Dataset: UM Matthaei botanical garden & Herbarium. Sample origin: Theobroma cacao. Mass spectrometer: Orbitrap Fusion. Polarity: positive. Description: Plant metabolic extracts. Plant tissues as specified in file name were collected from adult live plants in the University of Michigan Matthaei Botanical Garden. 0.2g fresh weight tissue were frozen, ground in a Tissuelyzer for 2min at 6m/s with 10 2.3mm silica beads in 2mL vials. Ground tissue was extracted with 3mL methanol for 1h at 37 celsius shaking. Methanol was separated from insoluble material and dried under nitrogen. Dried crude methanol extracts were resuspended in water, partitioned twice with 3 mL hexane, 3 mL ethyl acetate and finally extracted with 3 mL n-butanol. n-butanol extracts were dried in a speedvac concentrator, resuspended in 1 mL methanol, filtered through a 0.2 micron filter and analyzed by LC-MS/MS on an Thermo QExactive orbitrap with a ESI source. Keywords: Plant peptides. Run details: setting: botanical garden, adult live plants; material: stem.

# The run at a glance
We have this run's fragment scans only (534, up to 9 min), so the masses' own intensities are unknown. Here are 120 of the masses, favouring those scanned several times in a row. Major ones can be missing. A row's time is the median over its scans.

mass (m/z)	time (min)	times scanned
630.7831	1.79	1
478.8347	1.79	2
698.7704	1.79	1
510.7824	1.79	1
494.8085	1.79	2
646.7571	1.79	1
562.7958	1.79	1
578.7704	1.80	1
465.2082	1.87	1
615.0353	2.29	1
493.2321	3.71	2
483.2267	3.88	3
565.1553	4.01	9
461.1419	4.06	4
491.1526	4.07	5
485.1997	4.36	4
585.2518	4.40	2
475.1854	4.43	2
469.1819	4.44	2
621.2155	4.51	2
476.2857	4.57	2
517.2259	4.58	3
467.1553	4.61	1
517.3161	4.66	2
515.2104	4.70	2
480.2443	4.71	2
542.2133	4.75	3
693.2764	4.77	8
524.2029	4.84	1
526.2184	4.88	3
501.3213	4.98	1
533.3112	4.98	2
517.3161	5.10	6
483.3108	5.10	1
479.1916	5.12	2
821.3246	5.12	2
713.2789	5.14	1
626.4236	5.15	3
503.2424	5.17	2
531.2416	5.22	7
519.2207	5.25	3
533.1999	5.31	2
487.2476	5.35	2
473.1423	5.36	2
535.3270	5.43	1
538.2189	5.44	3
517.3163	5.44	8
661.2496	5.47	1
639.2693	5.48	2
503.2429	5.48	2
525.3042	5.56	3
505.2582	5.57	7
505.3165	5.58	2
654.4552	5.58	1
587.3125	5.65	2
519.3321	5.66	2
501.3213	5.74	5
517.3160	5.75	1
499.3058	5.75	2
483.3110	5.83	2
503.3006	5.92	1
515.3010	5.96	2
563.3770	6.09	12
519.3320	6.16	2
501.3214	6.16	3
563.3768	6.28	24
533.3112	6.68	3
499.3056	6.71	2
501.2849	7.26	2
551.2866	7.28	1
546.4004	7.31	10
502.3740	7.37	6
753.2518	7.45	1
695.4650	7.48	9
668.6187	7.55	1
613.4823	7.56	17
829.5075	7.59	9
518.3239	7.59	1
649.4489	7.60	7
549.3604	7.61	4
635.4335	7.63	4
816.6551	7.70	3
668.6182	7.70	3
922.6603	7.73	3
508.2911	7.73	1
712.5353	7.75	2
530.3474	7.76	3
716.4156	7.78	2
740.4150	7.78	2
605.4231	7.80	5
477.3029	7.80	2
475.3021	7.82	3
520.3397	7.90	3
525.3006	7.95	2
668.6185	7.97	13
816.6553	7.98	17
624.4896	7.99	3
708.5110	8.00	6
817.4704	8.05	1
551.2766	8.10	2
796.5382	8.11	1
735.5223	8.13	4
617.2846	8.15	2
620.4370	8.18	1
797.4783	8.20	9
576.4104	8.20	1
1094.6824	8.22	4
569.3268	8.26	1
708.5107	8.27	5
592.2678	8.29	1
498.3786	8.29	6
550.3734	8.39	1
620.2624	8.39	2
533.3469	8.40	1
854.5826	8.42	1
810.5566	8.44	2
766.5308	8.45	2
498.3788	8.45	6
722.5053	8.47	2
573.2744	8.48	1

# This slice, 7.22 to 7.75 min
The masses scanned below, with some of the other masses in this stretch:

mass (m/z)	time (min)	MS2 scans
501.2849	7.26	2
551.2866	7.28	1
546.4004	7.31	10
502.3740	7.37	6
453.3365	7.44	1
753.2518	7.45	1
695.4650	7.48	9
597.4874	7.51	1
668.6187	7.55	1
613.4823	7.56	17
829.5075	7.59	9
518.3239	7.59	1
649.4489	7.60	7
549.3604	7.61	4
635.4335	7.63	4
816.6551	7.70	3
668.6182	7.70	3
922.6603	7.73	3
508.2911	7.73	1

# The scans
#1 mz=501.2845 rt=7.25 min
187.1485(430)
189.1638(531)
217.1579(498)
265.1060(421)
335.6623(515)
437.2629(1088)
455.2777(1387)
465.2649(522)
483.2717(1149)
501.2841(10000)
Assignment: The ion is C29H41O7+. (p = 0.95)

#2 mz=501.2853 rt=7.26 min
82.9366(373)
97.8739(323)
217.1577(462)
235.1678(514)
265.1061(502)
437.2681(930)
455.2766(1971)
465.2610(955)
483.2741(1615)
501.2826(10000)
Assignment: Neutral losses: H2O to 483.2741, CH2O2 + H2O to 437.2681.

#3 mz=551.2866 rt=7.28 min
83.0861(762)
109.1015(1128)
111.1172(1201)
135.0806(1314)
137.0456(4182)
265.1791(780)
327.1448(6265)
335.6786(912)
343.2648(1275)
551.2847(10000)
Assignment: Small ions: 135.0806 C9H11O+, 111.1172 C8H15+, 109.1015 C8H13+, 83.0861 C6H11+. Formula candidates: C33H40N2NaO4+, score 0.35.

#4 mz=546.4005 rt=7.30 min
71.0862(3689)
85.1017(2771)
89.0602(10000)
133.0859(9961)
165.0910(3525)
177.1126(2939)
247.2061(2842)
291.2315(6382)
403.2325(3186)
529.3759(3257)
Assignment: Neutral losses: NH3 to 529.3759. [M+NH4]+ of C29H52O8; a weak lead is CCCCCCCCCc1ccc(OCCOCCOCCOCCOCCOCCOCCO)cc1 or something close to it. (p = 0.52). Class: Benzene and substituted derivatives.
Chance of each structure for C29H52O8 [M+NH4]+: CCCCCCCCCc1ccc(OCCOCCOCCOCCOCCOCCOCCO)cc1 0.22; CCCCCCC(C)(C)c1ccc(OCCOCCOCCOCCOCCOCCOCCO)cc1 0.18; something else 0.60

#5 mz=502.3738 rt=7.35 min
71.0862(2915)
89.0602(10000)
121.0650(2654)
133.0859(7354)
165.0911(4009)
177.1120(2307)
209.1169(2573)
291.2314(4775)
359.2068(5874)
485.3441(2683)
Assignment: Ion C27H52NO7+, likely [M+NH4]+ of C27H48O7; structure open. (p = 0.98). Class: Benzene and substituted derivatives.
Chance of each structure for C27H48O7 [M+NH4]+: CCCCCCC(C)(C)c1ccc(OCCOCCOCCOCCOCCOCCO)cc1 0.21; CCCCCCCCCc1ccc(OCCOCCOCCOCCOCCOCCO)cc1 0.14; something else 0.65

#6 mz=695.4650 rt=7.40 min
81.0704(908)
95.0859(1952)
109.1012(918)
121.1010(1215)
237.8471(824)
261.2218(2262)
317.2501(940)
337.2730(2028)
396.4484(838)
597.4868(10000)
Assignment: Ion C39H68O8P+, likely [M+H]+ of C39H67O8P; structure open. (p = 0.95)

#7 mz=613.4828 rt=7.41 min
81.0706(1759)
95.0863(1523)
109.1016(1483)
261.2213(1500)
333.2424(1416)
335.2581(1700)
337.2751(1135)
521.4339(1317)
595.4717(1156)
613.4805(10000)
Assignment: Formula only (level 4): ion C39H65O5+; adduct uncertain.

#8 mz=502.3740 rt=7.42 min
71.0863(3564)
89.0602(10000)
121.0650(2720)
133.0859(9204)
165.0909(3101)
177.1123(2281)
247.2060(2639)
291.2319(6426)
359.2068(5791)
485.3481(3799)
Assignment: The ion is C27H52NO7+. (p = 1.00) Class: Benzene and substituted derivatives.

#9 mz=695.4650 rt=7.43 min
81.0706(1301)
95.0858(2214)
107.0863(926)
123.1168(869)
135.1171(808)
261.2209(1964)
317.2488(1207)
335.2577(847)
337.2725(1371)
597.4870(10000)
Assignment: Ion C39H68O8P+, likely [M+H]+ of C39H67O8P; structure open. (p = 0.95) Class: Glycerophospholipids.

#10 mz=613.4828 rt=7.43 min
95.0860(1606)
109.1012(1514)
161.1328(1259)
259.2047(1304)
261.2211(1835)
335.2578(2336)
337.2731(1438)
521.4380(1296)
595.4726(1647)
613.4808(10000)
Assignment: The ion is C39H65O5+. (p = 1.00) Class: Glycerolipids.

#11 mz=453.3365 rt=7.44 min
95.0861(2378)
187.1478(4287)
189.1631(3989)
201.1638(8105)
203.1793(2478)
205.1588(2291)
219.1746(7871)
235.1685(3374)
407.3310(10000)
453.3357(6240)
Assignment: Assigned ions: 407.3310 C29H43O+, 235.1685 C15H23O2+, 219.1746 C15H23O+, 201.1638 C15H21+, 189.1631 C14H21+, 187.1478 C14H19+. The ion is C30H45O3+. (p = 1.00) Class: Prenol lipids.

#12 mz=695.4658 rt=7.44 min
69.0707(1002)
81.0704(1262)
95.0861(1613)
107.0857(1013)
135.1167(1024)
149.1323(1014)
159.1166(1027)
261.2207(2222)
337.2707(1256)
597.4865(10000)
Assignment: Ion C39H68O8P+, likely [M+H]+ of C39H67O8P; structure open. (p = 0.95)

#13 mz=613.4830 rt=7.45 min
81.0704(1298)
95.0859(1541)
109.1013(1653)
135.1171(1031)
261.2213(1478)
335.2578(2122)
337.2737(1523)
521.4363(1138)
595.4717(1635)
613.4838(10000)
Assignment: The ion is C39H65O5+. (p = 1.00) Class: Glycerolipids.

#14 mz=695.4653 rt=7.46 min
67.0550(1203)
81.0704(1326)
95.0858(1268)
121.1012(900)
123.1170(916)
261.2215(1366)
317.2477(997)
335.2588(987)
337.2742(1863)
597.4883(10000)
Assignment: Fragments: 597.4883 C39H65O4+, 337.2742 C21H37O3+, 261.2215 C18H29O+, 81.0704 C6H9+. Ion C39H68O8P+, likely [M+H]+ of C39H67O8P; structure open. (p = 0.95) Class: Glycerophospholipids.

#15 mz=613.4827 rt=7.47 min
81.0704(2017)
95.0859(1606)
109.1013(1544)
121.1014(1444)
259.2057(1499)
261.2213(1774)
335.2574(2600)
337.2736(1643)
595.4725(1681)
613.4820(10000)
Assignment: Fragment formulas: 335.2574 C21H35O3+, 81.0704 C6H9+. The ion is C39H65O5+. (p = 1.00) Class: Glycerolipids.

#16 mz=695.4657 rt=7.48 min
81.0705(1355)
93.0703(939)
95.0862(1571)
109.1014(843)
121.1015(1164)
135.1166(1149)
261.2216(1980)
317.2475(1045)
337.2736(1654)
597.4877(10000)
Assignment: Ion C39H68O8P+, likely [M+H]+ of C39H67O8P; structure open. (p = 0.96) Class: Glycerophospholipids.

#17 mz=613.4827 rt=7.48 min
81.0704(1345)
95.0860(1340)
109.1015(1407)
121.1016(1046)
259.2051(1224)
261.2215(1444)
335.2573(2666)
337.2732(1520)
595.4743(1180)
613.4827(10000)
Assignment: Assigned ions: 337.2732 C21H37O3+, 335.2573 C21H35O3+, 261.2215 C18H29O+, 109.1015 C8H13+. The ion is C39H65O5+. (p = 1.00) Class: Glycerolipids.

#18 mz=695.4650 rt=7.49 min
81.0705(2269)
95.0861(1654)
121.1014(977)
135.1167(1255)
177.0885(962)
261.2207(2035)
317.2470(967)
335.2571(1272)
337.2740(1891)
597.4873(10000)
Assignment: Fragments: 597.4873 C39H65O4+, 261.2207 C18H29O+, 81.0705 C6H9+. Ion C39H68O8P+, likely [M+H]+ of C39H67O8P; structure open. (p = 0.96) Class: Glycerophospholipids.

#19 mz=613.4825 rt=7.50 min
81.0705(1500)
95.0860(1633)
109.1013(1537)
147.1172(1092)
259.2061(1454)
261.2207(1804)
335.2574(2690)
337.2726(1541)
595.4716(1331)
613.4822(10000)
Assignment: Fragment formulas: 337.2726 C21H37O3+, 335.2574 C21H35O3+, 261.2207 C18H29O+, 95.0860 C7H11+. The ion is C39H65O5+. (p = 1.00) Class: Glycerolipids.

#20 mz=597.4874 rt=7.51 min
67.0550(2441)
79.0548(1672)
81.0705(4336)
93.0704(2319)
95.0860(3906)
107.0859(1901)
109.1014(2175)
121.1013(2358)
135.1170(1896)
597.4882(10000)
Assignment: Tentative composition C39H65O4+.

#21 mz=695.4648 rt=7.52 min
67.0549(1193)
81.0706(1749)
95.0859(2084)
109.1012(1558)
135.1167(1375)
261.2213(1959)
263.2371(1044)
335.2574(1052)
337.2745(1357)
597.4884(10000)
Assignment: Ion C39H68O8P+, likely [M+H]+ of C39H67O8P; structure open. (p = 0.97) Class: Glycerophospholipids.

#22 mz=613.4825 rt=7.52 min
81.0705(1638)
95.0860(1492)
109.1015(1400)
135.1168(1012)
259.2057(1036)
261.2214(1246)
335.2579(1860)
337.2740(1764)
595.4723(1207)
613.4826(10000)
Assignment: The ion is C39H65O5+. (p = 1.00) Class: Glycerolipids.

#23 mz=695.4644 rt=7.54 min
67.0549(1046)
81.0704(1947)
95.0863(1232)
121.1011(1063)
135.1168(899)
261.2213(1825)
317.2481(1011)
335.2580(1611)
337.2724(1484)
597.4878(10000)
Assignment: Peaks explained: 597.4878 C39H65O4+, 81.0704 C6H9+. Ion C39H68O8P+, likely [M+H]+ of C39H67O8P; structure open. (p = 0.96) Class: Glycerophospholipids.

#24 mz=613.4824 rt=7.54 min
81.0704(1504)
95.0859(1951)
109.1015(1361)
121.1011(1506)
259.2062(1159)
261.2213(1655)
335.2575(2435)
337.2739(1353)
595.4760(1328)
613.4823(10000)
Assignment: Fragment formulas: 335.2575 C21H35O3+, 261.2213 C18H29O+, 121.1011 C9H13+, 95.0859 C7H11+. The ion is C39H65O5+. (p = 1.00) Class: Glycerolipids.

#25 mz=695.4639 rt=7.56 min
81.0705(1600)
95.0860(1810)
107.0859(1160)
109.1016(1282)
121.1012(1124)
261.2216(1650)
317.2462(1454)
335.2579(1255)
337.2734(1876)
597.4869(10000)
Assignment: Ion C39H68O8P+, likely [M+H]+ of C39H67O8P; structure open. (p = 0.96) Class: Glycerophospholipids.

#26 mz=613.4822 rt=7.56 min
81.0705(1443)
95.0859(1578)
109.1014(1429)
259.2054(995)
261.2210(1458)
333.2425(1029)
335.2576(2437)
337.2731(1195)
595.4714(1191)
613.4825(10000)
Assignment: Fragment formulas: 335.2576 C21H35O3+, 261.2210 C18H29O+, 95.0859 C7H11+, 81.0705 C6H9+. The ion is C39H65O5+. (p = 1.00) Class: Glycerolipids.

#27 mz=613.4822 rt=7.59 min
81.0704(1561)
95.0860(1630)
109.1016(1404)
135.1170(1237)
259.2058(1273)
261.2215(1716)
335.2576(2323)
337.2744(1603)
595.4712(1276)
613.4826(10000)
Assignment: The ion is C39H65O5+. (p = 1.00) Class: Glycerolipids.

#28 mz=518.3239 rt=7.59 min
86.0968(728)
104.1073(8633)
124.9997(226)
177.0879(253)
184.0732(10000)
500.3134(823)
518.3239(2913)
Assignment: Fragment formulas: 500.3134 C26H47NO6P+, 184.0732 C5H15NO4P+, 104.1073 C5H14NO+, 86.0968 C5H12N+. [M+H]+ of LPC 18:3, C26H48NO7P (rule-based lipid annotation).

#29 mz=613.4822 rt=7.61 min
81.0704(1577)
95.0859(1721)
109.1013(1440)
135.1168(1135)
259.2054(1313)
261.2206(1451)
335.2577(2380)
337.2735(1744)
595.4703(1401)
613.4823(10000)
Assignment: The ion is C39H65O5+. (p = 1.00) Class: Glycerolipids.

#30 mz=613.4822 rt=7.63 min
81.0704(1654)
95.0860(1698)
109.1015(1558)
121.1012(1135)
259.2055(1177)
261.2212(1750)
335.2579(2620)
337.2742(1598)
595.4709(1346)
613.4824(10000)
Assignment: Fragment formulas: 337.2742 C21H37O3+, 335.2579 C21H35O3+, 261.2212 C18H29O+, 109.1015 C8H13+, 95.0860 C7H11+, 81.0704 C6H9+. The ion is C39H65O5+. (p = 1.00) Class: Glycerolipids.

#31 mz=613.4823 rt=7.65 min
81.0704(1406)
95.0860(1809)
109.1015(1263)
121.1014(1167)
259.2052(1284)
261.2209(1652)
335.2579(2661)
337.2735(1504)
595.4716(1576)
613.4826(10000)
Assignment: The ion is C39H65O5+. (p = 1.00) Class: Glycerolipids.

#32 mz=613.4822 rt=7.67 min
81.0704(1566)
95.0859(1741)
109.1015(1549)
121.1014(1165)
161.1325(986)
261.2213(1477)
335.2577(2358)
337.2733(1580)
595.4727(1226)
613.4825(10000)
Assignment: The ion is C39H65O5+. (p = 1.00) Class: Glycerolipids.

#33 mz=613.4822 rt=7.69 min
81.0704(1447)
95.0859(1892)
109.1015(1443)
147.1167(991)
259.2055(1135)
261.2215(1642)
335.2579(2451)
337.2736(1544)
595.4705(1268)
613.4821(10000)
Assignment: The ion is C39H65O5+. (p = 1.00) Class: Glycerolipids.

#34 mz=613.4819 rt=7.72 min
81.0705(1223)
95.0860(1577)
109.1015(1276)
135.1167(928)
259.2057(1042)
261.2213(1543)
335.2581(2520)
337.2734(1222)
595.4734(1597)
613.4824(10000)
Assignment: The ion is C39H65O5+. (p = 1.00) Class: Glycerolipids.

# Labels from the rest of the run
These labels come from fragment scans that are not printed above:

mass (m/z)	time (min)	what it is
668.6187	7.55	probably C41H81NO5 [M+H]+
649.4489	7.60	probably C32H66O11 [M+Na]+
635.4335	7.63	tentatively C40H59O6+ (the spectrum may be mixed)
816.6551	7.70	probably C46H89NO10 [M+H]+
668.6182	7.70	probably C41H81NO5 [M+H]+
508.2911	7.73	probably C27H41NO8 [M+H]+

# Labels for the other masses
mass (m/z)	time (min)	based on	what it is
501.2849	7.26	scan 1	C29H41O7+
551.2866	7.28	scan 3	not assigned
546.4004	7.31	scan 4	tentatively CCCCCCCCCc1ccc(OCCOCCOCCOCCOCCOCCOCCO)cc1 or an isomer, C29H52O8 [M+NH4]+, usually a lab contaminant
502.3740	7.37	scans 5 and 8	probably C27H48O7 [M+NH4]+
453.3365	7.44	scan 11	C30H45O3+
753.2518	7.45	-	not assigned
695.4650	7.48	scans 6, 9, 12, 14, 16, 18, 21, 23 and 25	probably C39H67O8P [M+H]+
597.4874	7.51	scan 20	tentatively C39H65O4+
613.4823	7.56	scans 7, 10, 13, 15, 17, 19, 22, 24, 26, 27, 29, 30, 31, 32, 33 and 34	C39H65O5+
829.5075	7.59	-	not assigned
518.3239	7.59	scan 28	LPC 18:3, C26H48NO7P [M+H]+
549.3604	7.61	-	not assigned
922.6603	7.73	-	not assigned